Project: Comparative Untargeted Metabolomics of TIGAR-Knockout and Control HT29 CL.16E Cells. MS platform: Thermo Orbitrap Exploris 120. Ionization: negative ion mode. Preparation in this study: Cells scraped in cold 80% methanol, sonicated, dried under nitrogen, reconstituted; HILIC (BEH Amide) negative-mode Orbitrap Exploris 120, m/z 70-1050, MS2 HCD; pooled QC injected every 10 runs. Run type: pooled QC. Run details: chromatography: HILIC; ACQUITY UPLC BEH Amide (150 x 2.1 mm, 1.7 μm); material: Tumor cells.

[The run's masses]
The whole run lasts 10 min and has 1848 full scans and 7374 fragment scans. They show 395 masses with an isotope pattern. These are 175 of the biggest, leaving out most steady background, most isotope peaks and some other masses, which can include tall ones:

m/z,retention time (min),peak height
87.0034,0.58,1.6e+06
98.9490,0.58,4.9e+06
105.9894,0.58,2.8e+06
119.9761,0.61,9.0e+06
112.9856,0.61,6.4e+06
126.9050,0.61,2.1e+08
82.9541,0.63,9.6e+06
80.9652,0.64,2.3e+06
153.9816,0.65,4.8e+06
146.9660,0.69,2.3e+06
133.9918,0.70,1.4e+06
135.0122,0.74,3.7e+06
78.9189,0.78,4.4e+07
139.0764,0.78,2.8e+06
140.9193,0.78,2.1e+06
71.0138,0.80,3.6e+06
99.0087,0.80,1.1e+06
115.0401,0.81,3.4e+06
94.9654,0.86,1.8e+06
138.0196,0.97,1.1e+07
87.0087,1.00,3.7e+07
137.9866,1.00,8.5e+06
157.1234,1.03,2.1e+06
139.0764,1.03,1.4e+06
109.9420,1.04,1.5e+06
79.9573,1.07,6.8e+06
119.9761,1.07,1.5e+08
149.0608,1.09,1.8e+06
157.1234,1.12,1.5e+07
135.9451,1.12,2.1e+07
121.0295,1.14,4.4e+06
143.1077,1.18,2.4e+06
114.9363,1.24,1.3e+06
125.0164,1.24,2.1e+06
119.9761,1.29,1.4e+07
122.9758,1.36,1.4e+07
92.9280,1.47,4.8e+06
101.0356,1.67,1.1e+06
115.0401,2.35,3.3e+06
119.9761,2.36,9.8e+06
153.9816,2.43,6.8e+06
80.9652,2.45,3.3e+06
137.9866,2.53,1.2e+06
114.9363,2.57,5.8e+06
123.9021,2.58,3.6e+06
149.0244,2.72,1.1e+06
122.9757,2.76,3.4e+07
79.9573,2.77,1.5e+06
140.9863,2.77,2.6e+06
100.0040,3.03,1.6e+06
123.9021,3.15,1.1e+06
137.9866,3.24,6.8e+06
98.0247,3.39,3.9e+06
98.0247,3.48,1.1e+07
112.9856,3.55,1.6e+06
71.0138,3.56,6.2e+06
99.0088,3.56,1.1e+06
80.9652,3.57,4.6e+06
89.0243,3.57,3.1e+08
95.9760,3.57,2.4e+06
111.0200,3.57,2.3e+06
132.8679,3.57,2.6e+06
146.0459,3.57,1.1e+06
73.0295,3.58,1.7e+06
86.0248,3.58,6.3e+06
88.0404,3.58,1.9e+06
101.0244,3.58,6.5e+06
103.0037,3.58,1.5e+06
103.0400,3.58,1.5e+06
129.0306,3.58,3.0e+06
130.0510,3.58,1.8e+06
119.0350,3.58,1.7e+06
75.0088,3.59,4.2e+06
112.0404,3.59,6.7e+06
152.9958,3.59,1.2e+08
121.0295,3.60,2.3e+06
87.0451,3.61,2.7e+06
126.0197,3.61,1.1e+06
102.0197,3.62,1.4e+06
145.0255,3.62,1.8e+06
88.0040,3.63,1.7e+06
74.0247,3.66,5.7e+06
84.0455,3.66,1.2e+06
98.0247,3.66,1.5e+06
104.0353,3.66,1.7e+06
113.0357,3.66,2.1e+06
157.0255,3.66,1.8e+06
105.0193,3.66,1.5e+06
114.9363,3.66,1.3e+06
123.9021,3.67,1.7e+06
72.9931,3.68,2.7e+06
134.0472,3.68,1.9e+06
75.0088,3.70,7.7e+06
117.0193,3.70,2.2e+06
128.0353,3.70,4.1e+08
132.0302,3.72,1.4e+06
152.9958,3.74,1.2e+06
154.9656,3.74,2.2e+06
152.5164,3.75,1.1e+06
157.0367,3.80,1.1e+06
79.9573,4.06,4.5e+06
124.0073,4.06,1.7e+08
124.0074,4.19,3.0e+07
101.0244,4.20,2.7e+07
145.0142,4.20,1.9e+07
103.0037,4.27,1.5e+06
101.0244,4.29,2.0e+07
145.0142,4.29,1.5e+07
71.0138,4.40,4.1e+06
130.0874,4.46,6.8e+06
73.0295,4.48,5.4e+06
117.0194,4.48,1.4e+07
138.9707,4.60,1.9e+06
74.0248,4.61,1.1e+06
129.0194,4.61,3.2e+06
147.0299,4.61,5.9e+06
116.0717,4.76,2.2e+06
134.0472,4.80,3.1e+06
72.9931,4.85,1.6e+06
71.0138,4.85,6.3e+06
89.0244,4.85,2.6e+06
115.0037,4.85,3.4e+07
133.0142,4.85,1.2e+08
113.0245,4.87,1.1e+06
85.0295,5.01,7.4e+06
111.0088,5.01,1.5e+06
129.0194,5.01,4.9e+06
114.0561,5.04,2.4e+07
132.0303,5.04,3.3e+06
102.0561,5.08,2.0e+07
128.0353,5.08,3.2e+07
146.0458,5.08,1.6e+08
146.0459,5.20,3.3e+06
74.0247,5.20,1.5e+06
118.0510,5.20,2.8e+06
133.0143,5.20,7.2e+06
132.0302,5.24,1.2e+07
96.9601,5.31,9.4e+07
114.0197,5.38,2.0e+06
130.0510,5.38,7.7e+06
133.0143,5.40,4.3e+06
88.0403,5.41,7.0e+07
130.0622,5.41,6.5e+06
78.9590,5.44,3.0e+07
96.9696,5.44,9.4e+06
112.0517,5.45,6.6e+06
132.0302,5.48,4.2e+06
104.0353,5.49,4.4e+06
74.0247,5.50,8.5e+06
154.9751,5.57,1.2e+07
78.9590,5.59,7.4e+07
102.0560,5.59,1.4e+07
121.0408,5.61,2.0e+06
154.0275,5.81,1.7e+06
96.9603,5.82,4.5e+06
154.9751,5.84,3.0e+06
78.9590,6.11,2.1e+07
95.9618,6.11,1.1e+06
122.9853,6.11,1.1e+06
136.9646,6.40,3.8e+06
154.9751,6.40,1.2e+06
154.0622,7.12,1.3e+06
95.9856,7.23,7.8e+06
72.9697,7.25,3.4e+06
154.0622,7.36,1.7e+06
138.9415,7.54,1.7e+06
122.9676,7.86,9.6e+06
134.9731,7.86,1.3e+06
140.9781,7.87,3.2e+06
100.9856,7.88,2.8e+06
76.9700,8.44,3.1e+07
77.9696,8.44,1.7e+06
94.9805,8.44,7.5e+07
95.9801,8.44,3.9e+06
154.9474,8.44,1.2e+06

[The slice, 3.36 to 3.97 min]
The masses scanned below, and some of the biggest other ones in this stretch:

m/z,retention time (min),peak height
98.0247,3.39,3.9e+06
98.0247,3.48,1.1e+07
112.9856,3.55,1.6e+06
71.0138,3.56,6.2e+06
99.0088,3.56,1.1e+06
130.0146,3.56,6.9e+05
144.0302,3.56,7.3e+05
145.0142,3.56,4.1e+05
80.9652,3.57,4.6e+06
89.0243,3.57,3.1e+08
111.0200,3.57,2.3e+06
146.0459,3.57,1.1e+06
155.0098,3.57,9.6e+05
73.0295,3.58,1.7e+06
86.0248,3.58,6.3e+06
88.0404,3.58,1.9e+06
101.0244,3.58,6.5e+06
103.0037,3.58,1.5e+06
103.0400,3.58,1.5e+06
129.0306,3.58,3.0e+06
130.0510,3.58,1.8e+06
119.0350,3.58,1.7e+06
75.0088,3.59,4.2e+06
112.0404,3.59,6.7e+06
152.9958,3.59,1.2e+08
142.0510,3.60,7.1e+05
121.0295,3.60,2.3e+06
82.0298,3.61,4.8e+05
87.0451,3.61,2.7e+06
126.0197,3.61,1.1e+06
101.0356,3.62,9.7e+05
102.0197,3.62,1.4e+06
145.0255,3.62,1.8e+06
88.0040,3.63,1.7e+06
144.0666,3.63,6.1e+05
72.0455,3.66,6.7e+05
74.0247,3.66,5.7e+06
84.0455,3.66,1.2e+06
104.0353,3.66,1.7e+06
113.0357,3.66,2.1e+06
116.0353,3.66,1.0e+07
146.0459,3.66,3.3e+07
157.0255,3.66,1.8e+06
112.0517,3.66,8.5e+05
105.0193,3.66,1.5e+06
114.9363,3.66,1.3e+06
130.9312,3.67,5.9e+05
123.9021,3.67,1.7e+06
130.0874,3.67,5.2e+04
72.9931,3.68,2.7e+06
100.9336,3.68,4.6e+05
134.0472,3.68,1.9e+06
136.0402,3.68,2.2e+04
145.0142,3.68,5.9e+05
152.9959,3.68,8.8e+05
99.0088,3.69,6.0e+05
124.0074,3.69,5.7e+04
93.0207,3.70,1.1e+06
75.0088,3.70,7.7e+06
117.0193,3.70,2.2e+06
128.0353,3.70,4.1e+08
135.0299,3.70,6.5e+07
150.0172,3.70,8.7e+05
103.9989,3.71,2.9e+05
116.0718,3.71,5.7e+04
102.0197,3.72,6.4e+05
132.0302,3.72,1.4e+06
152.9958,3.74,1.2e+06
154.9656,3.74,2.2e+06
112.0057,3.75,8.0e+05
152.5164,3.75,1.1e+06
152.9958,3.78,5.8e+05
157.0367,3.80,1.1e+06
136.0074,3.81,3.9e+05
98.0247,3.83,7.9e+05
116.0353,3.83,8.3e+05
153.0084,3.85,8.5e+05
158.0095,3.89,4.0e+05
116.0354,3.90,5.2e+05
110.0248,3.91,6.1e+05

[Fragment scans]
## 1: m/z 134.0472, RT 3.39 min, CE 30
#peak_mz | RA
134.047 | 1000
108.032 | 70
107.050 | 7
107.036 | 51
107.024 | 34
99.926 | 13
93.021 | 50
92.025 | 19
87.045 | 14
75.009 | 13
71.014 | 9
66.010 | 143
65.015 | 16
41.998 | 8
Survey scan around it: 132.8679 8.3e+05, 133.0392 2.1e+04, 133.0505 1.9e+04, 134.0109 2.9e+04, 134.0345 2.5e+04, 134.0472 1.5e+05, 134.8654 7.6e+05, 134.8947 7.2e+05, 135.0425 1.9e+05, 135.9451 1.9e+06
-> Ion formula C5H4N5-; adduct and structure open.
Annotated peaks:
- 65.015 = C3HN2- (loss of C2H3N3)
- 92.025 = C4H2N3- (loss of CH2N2)
- 107.036 = C4H3N4- (loss of HCN)
- 134.047 = precursor

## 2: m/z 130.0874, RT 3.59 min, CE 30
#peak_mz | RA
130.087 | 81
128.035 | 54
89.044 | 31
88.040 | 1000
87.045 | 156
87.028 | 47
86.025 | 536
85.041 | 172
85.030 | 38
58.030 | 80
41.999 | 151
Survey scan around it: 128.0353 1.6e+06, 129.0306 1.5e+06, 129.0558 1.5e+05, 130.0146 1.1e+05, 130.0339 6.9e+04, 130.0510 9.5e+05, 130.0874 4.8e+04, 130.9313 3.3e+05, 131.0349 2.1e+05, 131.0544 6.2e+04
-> Ion formula C6H12NO2-; adduct and structure open.
Annotated peaks:
- 41.999 = CNO- (loss of C5H12O)
- 58.030 = C2H4NO- (loss of C4H8O)
- 86.025 = C3H4NO2- (loss of C3H8)
- 87.045 = C4H7O2- (loss of C2H5N)
- 88.040 = C3H6NO2- (loss of C3H6)
- 130.087 = precursor

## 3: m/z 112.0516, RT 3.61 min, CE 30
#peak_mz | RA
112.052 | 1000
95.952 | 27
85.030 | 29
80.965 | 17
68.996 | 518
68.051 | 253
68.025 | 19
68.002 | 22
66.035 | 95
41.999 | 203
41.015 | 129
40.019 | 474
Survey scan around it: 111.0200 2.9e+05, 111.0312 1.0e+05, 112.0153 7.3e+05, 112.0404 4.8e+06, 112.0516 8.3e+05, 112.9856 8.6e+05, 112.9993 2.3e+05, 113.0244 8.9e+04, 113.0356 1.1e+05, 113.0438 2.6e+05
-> Ion C4H6N3O-, likely [M-H]- of C4H7N3O; structure open. The spectrum may be mixed.

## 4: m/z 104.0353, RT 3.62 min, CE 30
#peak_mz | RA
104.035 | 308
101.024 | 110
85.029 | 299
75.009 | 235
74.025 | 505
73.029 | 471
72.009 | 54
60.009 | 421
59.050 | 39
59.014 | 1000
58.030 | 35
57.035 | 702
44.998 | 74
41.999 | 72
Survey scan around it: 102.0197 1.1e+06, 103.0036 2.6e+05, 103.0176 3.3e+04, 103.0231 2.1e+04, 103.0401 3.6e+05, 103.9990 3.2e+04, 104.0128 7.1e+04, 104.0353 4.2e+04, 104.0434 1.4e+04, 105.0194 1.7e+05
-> Ion C3H6NO3-, likely [M-H]- of C3H7NO3; structure open.
Annotated peaks:
- 41.999 = CNO- (loss of C2H6O2)
- 44.998 = CHO2- (loss of C2H5NO)
- 59.014 = C2H3O2- (loss of CH3NO)
- 60.009 = CH2NO2- (loss of C2H4O)
- 72.009 = C2H2NO2- (loss of CH4O)
- 74.025 = C2H4NO2- (loss of CH2O)
- 75.009 = C2H3O3- (loss of CH3N)
- 104.035 = precursor
Candidates for C3H7NO3 [M-H]-, with the chance of each:
- 14% 2-nitro-1-propanol, CC(CO)[N+](=O)[O-]
- 10% SERINE, NC(CO)C(=O)O
- 3% 3-Nitropropanol, O=[N+]([O-])CCCO
- 3% N,N-bis(hydroxymethyl)formamide, O=CN(CO)CO
- 70% something else

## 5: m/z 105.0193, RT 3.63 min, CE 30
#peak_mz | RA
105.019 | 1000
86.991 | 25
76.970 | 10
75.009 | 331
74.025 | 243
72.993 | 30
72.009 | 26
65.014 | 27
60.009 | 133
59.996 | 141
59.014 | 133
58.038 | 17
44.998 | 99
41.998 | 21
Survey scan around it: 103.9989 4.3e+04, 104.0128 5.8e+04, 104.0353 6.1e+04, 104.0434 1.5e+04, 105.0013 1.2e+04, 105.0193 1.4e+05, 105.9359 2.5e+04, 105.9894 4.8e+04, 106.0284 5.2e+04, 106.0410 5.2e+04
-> Ion formula C3H5O4-; adduct and structure open. Class: Organooxygen compounds.
Annotated peaks:
- 44.998 = CHO2- (loss of C2H4O2)
- 59.014 = C2H3O2- (loss of CH2O2)
- 72.993 = C2HO3- (loss of CH4O)
- 75.009 = C2H3O3- (loss of CH2O)
- 105.019 = precursor

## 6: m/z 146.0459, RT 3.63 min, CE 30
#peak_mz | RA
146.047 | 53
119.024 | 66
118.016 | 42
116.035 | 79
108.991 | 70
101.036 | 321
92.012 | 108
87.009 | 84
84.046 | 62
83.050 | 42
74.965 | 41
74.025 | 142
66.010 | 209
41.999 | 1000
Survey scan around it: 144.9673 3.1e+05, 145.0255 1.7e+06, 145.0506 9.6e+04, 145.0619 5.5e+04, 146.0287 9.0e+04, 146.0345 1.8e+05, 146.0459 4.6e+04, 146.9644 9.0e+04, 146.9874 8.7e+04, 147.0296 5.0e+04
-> Ion formula C5H8NO4-; adduct and structure open.
Annotated peaks:
- 41.999 = CNO-
- 74.025 = C2H4NO2- (loss of C3H4O2)
- 84.046 = C4H6NO- (loss of CH2O3)
- 87.009 = C3H3O3- (loss of C2H5NO)
- 116.035 = C4H6NO3- (loss of CH2O)
- 146.047 = precursor

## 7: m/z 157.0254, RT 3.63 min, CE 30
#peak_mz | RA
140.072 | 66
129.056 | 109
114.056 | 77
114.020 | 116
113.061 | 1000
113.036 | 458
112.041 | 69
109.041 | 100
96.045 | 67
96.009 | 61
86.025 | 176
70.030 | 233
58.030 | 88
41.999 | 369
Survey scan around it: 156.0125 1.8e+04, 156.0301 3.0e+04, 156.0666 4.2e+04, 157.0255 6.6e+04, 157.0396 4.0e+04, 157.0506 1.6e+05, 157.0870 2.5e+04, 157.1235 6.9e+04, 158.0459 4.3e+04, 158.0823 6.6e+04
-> Best ion formula, uncertain: C5H5N2O4-. The spectrum may be mixed.
Annotated peaks:
- 41.999 = CNO-
- 58.030 = C2H4NO- (loss of C3HNO3)
- 70.030 = C3H4NO- (loss of C2HNO3)
- 86.025 = C3H4NO2- (loss of C2HNO2)
- 96.009 = C4H2NO2- (loss of CH3NO2)
- 113.036 = C4H5N2O2- (loss of CO2)
- 114.020 = C4H4NO3- (loss of HNCO)

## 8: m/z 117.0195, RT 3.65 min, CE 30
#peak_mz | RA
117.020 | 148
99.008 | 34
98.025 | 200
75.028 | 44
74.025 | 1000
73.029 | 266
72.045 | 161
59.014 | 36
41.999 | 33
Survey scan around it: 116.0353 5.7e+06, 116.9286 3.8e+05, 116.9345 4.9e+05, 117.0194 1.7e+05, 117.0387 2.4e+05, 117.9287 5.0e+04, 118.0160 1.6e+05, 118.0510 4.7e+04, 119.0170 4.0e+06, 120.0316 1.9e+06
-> Ion formula C4H5O4-; adduct and structure open. Much of the strong signal is not assigned to this ion. The spectrum may be mixed.

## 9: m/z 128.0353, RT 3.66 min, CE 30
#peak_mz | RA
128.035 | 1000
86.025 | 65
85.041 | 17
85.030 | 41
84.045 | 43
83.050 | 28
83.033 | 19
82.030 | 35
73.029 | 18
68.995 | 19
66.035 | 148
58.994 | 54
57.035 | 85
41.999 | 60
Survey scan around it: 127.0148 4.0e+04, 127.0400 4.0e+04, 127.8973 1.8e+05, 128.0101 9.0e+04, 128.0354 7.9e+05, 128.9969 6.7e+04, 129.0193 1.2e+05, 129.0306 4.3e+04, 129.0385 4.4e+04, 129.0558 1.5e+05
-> Ion formula C5H6NO3-; adduct and structure open.
Annotated peaks:
- 41.999 = CNO- (loss of C4H6O2)
- 57.035 = C3H5O- (loss of C2HNO2)
- 66.035 = C4H4N- (loss of CH2O3)
- 73.029 = C3H5O2- (loss of C2HNO)
- 82.030 = C4H4NO- (loss of CH2O2)
- 84.045 = C4H6NO- (loss of CO2)
- 85.030 = C4H5O2- (loss of HNCO)
- 86.025 = C3H4NO2- (loss of C2H2O)
- 128.035 = precursor

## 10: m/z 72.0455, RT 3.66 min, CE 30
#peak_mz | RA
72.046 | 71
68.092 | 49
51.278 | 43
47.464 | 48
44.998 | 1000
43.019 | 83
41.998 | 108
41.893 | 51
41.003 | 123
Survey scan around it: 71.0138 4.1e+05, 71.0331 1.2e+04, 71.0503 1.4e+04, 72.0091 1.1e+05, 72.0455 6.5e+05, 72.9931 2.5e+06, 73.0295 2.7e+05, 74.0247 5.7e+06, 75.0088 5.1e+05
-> Ion formula C3H6NO-; adduct and structure open.

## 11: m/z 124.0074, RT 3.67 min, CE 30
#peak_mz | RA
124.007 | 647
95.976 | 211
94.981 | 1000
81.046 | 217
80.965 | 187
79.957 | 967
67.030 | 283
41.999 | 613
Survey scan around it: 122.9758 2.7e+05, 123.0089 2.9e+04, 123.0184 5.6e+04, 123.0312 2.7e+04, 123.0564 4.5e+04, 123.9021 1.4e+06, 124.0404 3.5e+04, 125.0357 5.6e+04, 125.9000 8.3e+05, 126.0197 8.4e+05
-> Ion formula C2H6NO3S-; adduct and structure open.
Annotated peaks:
- 41.999 = CNO-
- 80.965 = HO3S- (loss of C2H5N)
- 94.981 = CH3O3S- (loss of CH3N)
- 124.007 = precursor

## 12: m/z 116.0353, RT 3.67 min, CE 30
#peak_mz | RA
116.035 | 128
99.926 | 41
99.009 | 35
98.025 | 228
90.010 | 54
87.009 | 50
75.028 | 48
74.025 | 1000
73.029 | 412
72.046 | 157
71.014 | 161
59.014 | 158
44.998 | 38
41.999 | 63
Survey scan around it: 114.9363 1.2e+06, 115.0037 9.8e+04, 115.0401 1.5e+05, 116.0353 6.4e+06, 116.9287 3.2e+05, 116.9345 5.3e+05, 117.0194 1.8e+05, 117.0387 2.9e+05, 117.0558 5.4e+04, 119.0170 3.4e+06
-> Ion formula C4H6NO3-; adduct and structure open.
Annotated peaks:
- 41.999 = CNO- (loss of C3H6O2)
- 59.014 = C2H3O2- (loss of C2H3NO)
- 71.014 = C3H3O2- (loss of CH3NO)
- 72.046 = C3H6NO- (loss of CO2)
- 73.029 = C3H5O2- (loss of HNCO)
- 74.025 = C2H4NO2- (loss of C2H2O)
- 87.009 = C3H3O3- (loss of CH3N)
- 98.025 = C4H4NO2- (loss of H2O)
- 116.035 = precursor

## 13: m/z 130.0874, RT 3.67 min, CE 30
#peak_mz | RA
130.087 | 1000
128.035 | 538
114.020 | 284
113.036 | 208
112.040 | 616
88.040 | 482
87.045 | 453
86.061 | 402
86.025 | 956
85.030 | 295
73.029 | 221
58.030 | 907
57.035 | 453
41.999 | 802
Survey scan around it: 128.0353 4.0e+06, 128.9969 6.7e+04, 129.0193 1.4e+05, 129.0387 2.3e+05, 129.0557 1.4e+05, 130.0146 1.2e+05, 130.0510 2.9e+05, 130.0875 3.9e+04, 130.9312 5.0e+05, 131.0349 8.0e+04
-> Neutral losses: C3H6 to 88.040, C2H7N to 85.030. Fragments with one fitting formula: 88.040 C3H6NO2-, 87.045 C4H7O2-, 86.061 C4H8NO-, 86.025 C3H4NO2-, 85.030 C4H5O2-, 73.029 C3H5O2-, 58.030 C2H4NO-, 57.035 C3H5O-. The spectrum may be mixed.

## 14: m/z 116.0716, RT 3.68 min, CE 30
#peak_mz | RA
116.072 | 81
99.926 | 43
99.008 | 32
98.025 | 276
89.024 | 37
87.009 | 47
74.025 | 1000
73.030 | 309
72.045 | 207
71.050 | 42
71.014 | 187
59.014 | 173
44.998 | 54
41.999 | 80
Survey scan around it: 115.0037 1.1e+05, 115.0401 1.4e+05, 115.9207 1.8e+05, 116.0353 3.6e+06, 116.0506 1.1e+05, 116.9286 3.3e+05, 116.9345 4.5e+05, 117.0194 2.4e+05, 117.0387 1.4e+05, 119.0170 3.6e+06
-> Ion C5H10NO2-, likely [M-H]- of C5H11NO2; structure open. Class: Carboxylic acids and derivatives.
Annotated peaks:
- 41.999 = CNO- (loss of C4H10O)
- 44.998 = CHO2- (loss of C4H9N)
- 59.014 = C2H3O2- (loss of C3H7N)
- 71.014 = C3H3O2- (loss of C2H7N)
- 71.050 = C4H7O- (loss of CH3NO)
- 72.045 = C3H6NO- (loss of C2H4O)
- 73.030 = C3H5O2- (loss of C2H5N)
- 74.025 = C2H4NO2- (loss of C3H6)
- 116.072 = precursor
Candidates for C5H11NO2 [M-H]-, with the chance of each:
- 13% VALINE, CC(C)C(N)C(=O)O
- 87% something else

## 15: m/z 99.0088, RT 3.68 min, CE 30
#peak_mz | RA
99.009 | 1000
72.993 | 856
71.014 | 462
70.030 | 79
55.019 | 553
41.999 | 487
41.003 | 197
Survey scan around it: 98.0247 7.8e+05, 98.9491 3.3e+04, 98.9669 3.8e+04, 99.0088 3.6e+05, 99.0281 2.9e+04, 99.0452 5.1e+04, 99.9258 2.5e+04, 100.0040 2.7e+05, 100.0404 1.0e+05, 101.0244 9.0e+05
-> Elutes with scan 8, and the two masses fit one molecule, C4H6O4, as [M-H]- there and [M-H-H2O]- here. So this ion is probably C4H3O3-.
Annotated peaks:
- 41.003 = C2HO- (loss of C2H2O2)
- 55.019 = C3H3O- (loss of CO2)
- 71.014 = C3H3O2- (loss of CO)
- 72.993 = C2HO3- (loss of C2H2)
- 99.009 = precursor

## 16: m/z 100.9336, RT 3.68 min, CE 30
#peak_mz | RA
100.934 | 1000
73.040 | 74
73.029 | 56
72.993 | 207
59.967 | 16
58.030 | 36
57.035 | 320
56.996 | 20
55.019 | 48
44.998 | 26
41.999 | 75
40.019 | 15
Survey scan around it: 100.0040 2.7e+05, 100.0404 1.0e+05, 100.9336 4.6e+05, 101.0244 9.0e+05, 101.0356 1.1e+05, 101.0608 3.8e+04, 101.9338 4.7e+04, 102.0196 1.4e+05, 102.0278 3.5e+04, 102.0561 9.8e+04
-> No confident match or formula. The spectrum may be mixed.

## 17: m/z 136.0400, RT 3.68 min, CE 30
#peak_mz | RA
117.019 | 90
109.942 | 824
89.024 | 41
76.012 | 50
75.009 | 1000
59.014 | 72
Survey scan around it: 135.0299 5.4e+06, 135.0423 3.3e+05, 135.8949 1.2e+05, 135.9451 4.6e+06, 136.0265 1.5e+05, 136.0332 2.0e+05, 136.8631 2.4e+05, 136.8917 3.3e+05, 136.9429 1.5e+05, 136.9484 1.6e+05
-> Unassigned. The spectrum may be mixed.

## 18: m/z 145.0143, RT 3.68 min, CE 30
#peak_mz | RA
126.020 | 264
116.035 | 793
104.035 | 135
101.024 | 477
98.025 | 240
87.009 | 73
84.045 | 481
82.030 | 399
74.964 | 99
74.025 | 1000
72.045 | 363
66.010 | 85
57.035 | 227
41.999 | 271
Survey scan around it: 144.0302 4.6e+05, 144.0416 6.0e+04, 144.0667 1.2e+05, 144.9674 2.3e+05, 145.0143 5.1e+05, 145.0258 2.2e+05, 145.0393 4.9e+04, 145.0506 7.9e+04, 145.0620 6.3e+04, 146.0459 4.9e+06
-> Ion formula C5H5O5-; adduct and structure open. Another ion of the same compound would help confirm this. Much of the strong signal is not assigned to this ion. The spectrum may be mixed.

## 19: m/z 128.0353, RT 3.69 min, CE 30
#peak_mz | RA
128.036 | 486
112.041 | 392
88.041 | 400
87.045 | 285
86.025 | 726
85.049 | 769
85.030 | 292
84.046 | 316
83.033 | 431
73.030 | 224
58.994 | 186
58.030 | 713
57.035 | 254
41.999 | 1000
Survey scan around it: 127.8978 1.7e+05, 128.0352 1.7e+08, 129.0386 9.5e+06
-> Ion formula C5H6NO3-; adduct and structure open. Class: Carboxylic acids and derivatives.
Annotated peaks:
- 41.999 = CNO- (loss of C4H6O2)
- 57.035 = C3H5O- (loss of C2HNO2)
- 58.030 = C2H4NO- (loss of C3H2O2)
- 73.030 = C3H5O2- (loss of C2HNO)
- 84.046 = C4H6NO- (loss of CO2)
- 85.030 = C4H5O2- (loss of HNCO)
- 86.025 = C3H4NO2- (loss of C2H2O)
- 128.036 = precursor

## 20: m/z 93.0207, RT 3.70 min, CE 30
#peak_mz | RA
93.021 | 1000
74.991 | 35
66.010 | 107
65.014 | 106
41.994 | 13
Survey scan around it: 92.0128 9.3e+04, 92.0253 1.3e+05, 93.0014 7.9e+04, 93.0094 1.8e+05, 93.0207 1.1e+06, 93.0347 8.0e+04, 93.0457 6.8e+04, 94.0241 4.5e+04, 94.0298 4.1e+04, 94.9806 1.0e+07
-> Ion C3HN4-, likely [M-H]- of C3H2N4; structure open.

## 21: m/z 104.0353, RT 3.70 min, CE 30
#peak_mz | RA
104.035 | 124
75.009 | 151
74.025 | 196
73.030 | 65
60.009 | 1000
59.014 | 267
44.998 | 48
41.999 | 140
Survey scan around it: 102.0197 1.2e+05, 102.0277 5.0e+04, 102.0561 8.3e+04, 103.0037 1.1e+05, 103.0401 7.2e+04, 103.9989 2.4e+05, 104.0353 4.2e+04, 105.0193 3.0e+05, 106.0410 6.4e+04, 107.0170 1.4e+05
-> Ion C3H6NO3-, likely [M-H]- of C3H7NO3; structure open.
Annotated peaks:
- 41.999 = CNO- (loss of C2H6O2)
- 44.998 = CHO2- (loss of C2H5NO)
- 59.014 = C2H3O2- (loss of CH3NO)
- 60.009 = CH2NO2- (loss of C2H4O)
- 74.025 = C2H4NO2- (loss of CH2O)
- 75.009 = C2H3O3- (loss of CH3N)
- 104.035 = precursor
Candidates for C3H7NO3 [M-H]-, with the chance of each:
- 14% 2-nitro-1-propanol, CC(CO)[N+](=O)[O-]
- 10% SERINE, NC(CO)C(=O)O
- 3% 3-Nitropropanol, O=[N+]([O-])CCCO
- 3% N,N-bis(hydroxymethyl)formamide, O=CN(CO)CO
- 70% something else

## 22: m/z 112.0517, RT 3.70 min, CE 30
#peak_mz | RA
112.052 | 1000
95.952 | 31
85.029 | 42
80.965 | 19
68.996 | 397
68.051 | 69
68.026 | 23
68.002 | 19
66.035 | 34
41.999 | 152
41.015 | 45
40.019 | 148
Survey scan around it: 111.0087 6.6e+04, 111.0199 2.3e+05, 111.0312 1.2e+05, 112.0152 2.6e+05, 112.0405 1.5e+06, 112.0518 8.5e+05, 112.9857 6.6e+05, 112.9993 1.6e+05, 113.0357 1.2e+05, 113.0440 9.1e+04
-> Ion C4H6N3O-, likely [M-H]- of C4H7N3O; structure open. The spectrum may be mixed.

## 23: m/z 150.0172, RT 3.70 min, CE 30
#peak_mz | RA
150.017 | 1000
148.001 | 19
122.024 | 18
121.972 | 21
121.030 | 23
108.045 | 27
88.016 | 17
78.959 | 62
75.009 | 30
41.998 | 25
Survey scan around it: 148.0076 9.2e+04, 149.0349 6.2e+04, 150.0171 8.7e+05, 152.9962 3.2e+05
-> Ion formula C5H5NNaO3-; adduct and structure open. Another ion of the same compound would help confirm this.

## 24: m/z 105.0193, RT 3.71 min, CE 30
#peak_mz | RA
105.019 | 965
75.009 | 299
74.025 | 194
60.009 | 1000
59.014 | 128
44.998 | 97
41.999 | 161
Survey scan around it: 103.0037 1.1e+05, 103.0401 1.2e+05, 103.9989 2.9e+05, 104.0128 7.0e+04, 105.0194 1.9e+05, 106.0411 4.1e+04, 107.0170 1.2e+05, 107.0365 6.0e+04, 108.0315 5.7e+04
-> Ion formula C3H5O4-; adduct and structure open.

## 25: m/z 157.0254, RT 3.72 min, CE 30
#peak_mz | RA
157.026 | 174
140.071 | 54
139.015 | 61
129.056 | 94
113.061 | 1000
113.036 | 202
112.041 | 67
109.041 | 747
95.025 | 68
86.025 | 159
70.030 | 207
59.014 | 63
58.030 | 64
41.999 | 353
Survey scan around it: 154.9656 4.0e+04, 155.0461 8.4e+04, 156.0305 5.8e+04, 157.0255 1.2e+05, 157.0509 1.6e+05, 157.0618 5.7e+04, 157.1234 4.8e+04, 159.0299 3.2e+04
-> Ion formula C5H5N2O4-; adduct and structure open. The spectrum may be mixed.

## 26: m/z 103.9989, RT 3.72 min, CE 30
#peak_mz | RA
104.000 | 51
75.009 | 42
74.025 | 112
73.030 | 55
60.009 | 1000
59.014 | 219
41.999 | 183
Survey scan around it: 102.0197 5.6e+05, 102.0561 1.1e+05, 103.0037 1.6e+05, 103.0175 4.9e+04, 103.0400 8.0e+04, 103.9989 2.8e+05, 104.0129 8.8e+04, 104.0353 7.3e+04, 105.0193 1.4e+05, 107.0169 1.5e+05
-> Ion C2H2NO4-, likely [M-H]- of C2H3NO4; structure open. Class: Carboxylic acids and derivatives.
Annotated peaks:
- 41.999 = CNO- (loss of CH2O3)
- 60.009 = CH2NO2- (loss of CO2)
- 104.000 = precursor
Candidates for C2H3NO4 [M-H]-, with the chance of each:
- 11% Nitroacetic acid, O=C(O)C[N+](=O)[O-]
- 3% carboxycarbamic acid, O=C(O)NC(=O)O
- 86% something else

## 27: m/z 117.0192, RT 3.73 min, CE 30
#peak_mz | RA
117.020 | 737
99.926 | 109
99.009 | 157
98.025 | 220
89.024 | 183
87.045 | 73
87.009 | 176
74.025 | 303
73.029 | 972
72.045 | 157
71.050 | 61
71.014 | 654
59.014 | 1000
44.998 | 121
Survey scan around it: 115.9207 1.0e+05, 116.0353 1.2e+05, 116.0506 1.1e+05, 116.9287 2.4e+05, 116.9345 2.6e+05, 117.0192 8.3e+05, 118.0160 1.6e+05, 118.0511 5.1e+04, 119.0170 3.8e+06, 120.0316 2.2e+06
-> Ion formula C4H5O4-; adduct and structure open.
Annotated peaks:
- 44.998 = CHO2- (loss of C3H4O2)
- 59.014 = C2H3O2- (loss of C2H2O2)
- 71.014 = C3H3O2- (loss of CH2O2)
- 73.029 = C3H5O2- (loss of CO2)
- 87.009 = C3H3O3- (loss of CH2O)
- 89.024 = C3H5O3- (loss of CO)
- 99.009 = C4H3O3- (loss of H2O)
- 117.020 = precursor

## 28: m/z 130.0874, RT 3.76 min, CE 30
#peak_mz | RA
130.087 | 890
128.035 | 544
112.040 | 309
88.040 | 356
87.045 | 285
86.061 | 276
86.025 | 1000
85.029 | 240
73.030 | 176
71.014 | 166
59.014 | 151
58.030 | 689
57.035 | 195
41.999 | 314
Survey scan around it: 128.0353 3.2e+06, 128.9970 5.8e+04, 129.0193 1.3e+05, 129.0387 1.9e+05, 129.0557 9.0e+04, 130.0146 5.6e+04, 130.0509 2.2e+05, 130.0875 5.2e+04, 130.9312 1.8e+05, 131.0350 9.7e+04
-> Neutral losses: C3H6 to 88.040. Fragments with one fitting formula: 88.040 C3H6NO2-, 87.045 C4H7O2-, 86.061 C4H8NO-, 86.025 C3H4NO2-, 85.029 C4H5O2-, 73.030 C3H5O2-, 71.014 C3H3O2-, 59.014 C2H3O2-, 58.030 C2H4NO-, 57.035 C3H5O-. The spectrum may be mixed.

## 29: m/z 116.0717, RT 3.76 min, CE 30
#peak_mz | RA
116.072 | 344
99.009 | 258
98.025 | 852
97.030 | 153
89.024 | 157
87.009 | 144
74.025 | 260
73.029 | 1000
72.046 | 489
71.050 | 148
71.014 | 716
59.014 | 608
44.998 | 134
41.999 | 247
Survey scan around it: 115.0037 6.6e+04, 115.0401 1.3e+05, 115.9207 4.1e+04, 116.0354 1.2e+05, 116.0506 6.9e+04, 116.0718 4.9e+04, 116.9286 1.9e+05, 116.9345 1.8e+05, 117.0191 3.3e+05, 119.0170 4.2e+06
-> Ion C5H10NO2-, likely [M-H]- of C5H11NO2; structure open.
Annotated peaks:
- 41.999 = CNO- (loss of C4H10O)
- 44.998 = CHO2- (loss of C4H9N)
- 59.014 = C2H3O2- (loss of C3H7N)
- 71.014 = C3H3O2- (loss of C2H7N)
- 71.050 = C4H7O- (loss of CH3NO)
- 72.046 = C3H6NO- (loss of C2H4O)
- 73.029 = C3H5O2- (loss of C2H5N)
- 74.025 = C2H4NO2- (loss of C3H6)
- 116.072 = precursor

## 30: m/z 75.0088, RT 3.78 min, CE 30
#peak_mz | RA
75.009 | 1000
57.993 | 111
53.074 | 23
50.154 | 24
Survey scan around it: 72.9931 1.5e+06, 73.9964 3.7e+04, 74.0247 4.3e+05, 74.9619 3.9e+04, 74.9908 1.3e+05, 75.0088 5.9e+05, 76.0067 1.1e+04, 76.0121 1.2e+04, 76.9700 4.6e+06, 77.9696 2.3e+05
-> Ion formula C2H3O3-; adduct and structure open. A better scan would help confirm this.

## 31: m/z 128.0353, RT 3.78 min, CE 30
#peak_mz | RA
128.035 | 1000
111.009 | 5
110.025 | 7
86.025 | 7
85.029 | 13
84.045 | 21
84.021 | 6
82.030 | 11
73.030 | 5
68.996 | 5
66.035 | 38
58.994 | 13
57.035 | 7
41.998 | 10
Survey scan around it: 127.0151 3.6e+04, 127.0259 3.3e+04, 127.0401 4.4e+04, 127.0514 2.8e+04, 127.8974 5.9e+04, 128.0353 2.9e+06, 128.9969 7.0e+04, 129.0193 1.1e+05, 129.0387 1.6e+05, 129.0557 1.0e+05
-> Ion formula C5H6NO3-; adduct and structure open.
Annotated peaks:
- 41.998 = CNO- (loss of C4H6O2)
- 57.035 = C3H5O- (loss of C2HNO2)
- 66.035 = C4H4N- (loss of CH2O3)
- 73.030 = C3H5O2- (loss of C2HNO)
- 82.030 = C4H4NO- (loss of CH2O2)
- 84.045 = C4H6NO- (loss of CO2)
- 85.029 = C4H5O2- (loss of HNCO)
- 86.025 = C3H4NO2- (loss of C2H2O)
- 110.025 = C5H4NO2- (loss of H2O)
- 111.009 = C5H3O3- (loss of NH3)
- 128.035 = precursor

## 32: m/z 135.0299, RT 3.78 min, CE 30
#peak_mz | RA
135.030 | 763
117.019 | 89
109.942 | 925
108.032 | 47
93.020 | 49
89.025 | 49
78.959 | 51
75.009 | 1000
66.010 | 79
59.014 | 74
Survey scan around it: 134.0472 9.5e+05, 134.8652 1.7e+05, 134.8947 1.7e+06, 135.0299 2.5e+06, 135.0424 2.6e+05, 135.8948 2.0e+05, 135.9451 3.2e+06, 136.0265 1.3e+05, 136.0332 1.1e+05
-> Ion formula C4H7O5-; adduct and structure open.
Annotated peaks:
- 59.014 = C2H3O2- (loss of C2H4O3)
- 75.009 = C2H3O3- (loss of C2H4O2)
- 89.025 = C3H5O3- (loss of CH2O2)
- 117.019 = C4H5O4- (loss of H2O)
- 135.030 = precursor

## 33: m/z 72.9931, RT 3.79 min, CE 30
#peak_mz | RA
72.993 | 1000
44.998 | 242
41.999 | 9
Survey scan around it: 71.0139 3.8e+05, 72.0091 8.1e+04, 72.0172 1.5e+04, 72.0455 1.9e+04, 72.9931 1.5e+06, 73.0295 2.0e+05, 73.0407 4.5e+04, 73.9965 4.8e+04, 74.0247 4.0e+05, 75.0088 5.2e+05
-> Ion C2HO3-, likely [M-H]- of C2H2O3; structure open.
Annotated peaks:
- 44.998 = CHO2- (loss of CO)
- 72.993 = precursor
Candidates for C2H2O3 [M-H]-, with the chance of each:
- 23% glyoxylate, O=CC(=O)O
- 5% 3-hydroxyoxiran-2-one, O=C1OC1O
- 5% 2,4-dioxabicyclo[1.1.0]butan-1-ol, OC12OC1O2
- 3% dioxet-3-ol, Oc1coo1
- 64% something else

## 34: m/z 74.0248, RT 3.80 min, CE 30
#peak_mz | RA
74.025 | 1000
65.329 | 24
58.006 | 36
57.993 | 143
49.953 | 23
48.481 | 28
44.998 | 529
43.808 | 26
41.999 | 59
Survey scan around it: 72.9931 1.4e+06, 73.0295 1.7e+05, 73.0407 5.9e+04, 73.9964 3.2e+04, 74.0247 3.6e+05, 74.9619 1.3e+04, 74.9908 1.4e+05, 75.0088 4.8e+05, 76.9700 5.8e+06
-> Elutes with scan 12, which has this ion among its fragments, so it may be a piece broken off in the ion source. Going by this scan only: Ion C2H4NO2-, likely [M-H]- of C2H5NO2; structure open. Class: Carboxylic acids and derivatives.
Annotated peaks:
- 41.999 = CNO- (loss of CH4O)
- 44.998 = CHO2- (loss of CH3N)
- 57.993 = CNO2- (loss of CH4)
- 74.025 = precursor
Candidates for C2H5NO2 [M-H]-, with the chance of each:
- 42% Acetohydroxamic acid, CC(=O)NO
- 5% Glycine, NCC(=O)O
- 53% something else

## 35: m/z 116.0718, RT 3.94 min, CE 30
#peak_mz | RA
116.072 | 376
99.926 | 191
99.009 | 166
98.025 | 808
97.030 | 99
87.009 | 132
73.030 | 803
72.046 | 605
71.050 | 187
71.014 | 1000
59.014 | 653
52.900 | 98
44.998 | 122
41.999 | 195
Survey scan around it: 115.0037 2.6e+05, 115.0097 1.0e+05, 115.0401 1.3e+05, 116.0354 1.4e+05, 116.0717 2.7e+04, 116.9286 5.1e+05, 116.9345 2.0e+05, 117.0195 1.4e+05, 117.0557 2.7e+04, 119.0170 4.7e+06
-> Ion C5H10NO2-, likely [M-H]- of C5H11NO2; structure open.
Annotated peaks:
- 41.999 = CNO- (loss of C4H10O)
- 44.998 = CHO2- (loss of C4H9N)
- 59.014 = C2H3O2- (loss of C3H7N)
- 71.014 = C3H3O2- (loss of C2H7N)
- 71.050 = C4H7O- (loss of CH3NO)
- 72.046 = C3H6NO- (loss of C2H4O)
- 73.030 = C3H5O2- (loss of C2H5N)
- 116.072 = precursor

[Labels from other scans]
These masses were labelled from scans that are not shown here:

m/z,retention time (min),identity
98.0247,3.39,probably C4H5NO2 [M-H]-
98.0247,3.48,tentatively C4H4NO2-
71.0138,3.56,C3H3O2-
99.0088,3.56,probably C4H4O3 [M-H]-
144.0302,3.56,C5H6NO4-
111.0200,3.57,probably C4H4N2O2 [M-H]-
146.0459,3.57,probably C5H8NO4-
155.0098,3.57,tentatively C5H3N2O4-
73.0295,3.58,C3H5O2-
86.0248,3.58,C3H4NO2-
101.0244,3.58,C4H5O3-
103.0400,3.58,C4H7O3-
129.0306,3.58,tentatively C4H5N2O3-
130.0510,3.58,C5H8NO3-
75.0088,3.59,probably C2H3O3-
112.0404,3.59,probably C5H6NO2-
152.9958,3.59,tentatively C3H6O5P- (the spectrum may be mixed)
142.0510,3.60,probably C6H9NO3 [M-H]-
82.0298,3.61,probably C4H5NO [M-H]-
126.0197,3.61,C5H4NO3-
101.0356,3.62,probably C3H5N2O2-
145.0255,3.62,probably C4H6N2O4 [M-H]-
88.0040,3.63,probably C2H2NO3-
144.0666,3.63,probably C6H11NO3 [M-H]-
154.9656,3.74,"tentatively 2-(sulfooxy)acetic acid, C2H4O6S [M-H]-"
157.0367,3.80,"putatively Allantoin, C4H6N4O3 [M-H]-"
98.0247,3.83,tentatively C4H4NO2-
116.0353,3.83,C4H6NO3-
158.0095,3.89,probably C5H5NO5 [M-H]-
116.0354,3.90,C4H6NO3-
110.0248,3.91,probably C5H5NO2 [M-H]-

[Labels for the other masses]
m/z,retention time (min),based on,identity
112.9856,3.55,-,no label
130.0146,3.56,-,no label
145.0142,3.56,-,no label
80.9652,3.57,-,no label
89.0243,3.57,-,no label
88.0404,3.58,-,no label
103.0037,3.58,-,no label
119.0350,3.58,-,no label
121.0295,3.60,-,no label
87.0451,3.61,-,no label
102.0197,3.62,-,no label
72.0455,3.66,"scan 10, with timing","C3H6NO-, probably an in-source fragment of the molecule that gives 116.0353 (C4H6NO3-)"
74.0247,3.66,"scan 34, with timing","C2H4NO2-, probably an in-source fragment of the molecule that gives 116.0353 (C4H6NO3-)"
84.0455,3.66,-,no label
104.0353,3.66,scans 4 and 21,probably C3H7NO3 [M-H]-
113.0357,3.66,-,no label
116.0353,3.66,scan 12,C4H6NO3-
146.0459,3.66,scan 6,C5H8NO4-
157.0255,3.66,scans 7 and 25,tentatively C5H5N2O4- (the spectrum may be mixed)
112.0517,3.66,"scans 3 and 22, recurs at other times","probably C4H7N3O [M-H]- (the spectrum may be mixed) (perhaps background, or a peak's tail)"
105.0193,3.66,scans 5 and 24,C3H5O4-
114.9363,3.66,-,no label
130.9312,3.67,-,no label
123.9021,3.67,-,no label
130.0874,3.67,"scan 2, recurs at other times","C6H12NO2- (perhaps background, or a peak's tail)"
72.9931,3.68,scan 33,probably C2H2O3 [M-H]-
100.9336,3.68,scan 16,no label
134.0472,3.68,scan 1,C5H4N5-
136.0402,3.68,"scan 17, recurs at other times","no label (perhaps background, or a peak's tail)"
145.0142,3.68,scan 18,probably C5H5O5- (the spectrum may be mixed)
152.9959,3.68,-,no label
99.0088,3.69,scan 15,C4H3O3-
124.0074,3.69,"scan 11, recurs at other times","C2H6NO3S- (perhaps background, or a peak's tail)"
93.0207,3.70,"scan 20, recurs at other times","probably C3H2N4 [M-H]- (perhaps background, or a peak's tail)"
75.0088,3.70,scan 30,probably C2H3O3-
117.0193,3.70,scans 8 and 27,probably C4H5O4- (the spectrum may be mixed)
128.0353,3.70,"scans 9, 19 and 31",C5H6NO3-
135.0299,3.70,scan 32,C4H7O5-
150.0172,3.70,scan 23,probably C5H5NNaO3-
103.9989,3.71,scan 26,probably C2H3NO4 [M-H]-
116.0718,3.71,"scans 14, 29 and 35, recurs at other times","probably C5H11NO2 [M-H]- (perhaps background, or a peak's tail)"
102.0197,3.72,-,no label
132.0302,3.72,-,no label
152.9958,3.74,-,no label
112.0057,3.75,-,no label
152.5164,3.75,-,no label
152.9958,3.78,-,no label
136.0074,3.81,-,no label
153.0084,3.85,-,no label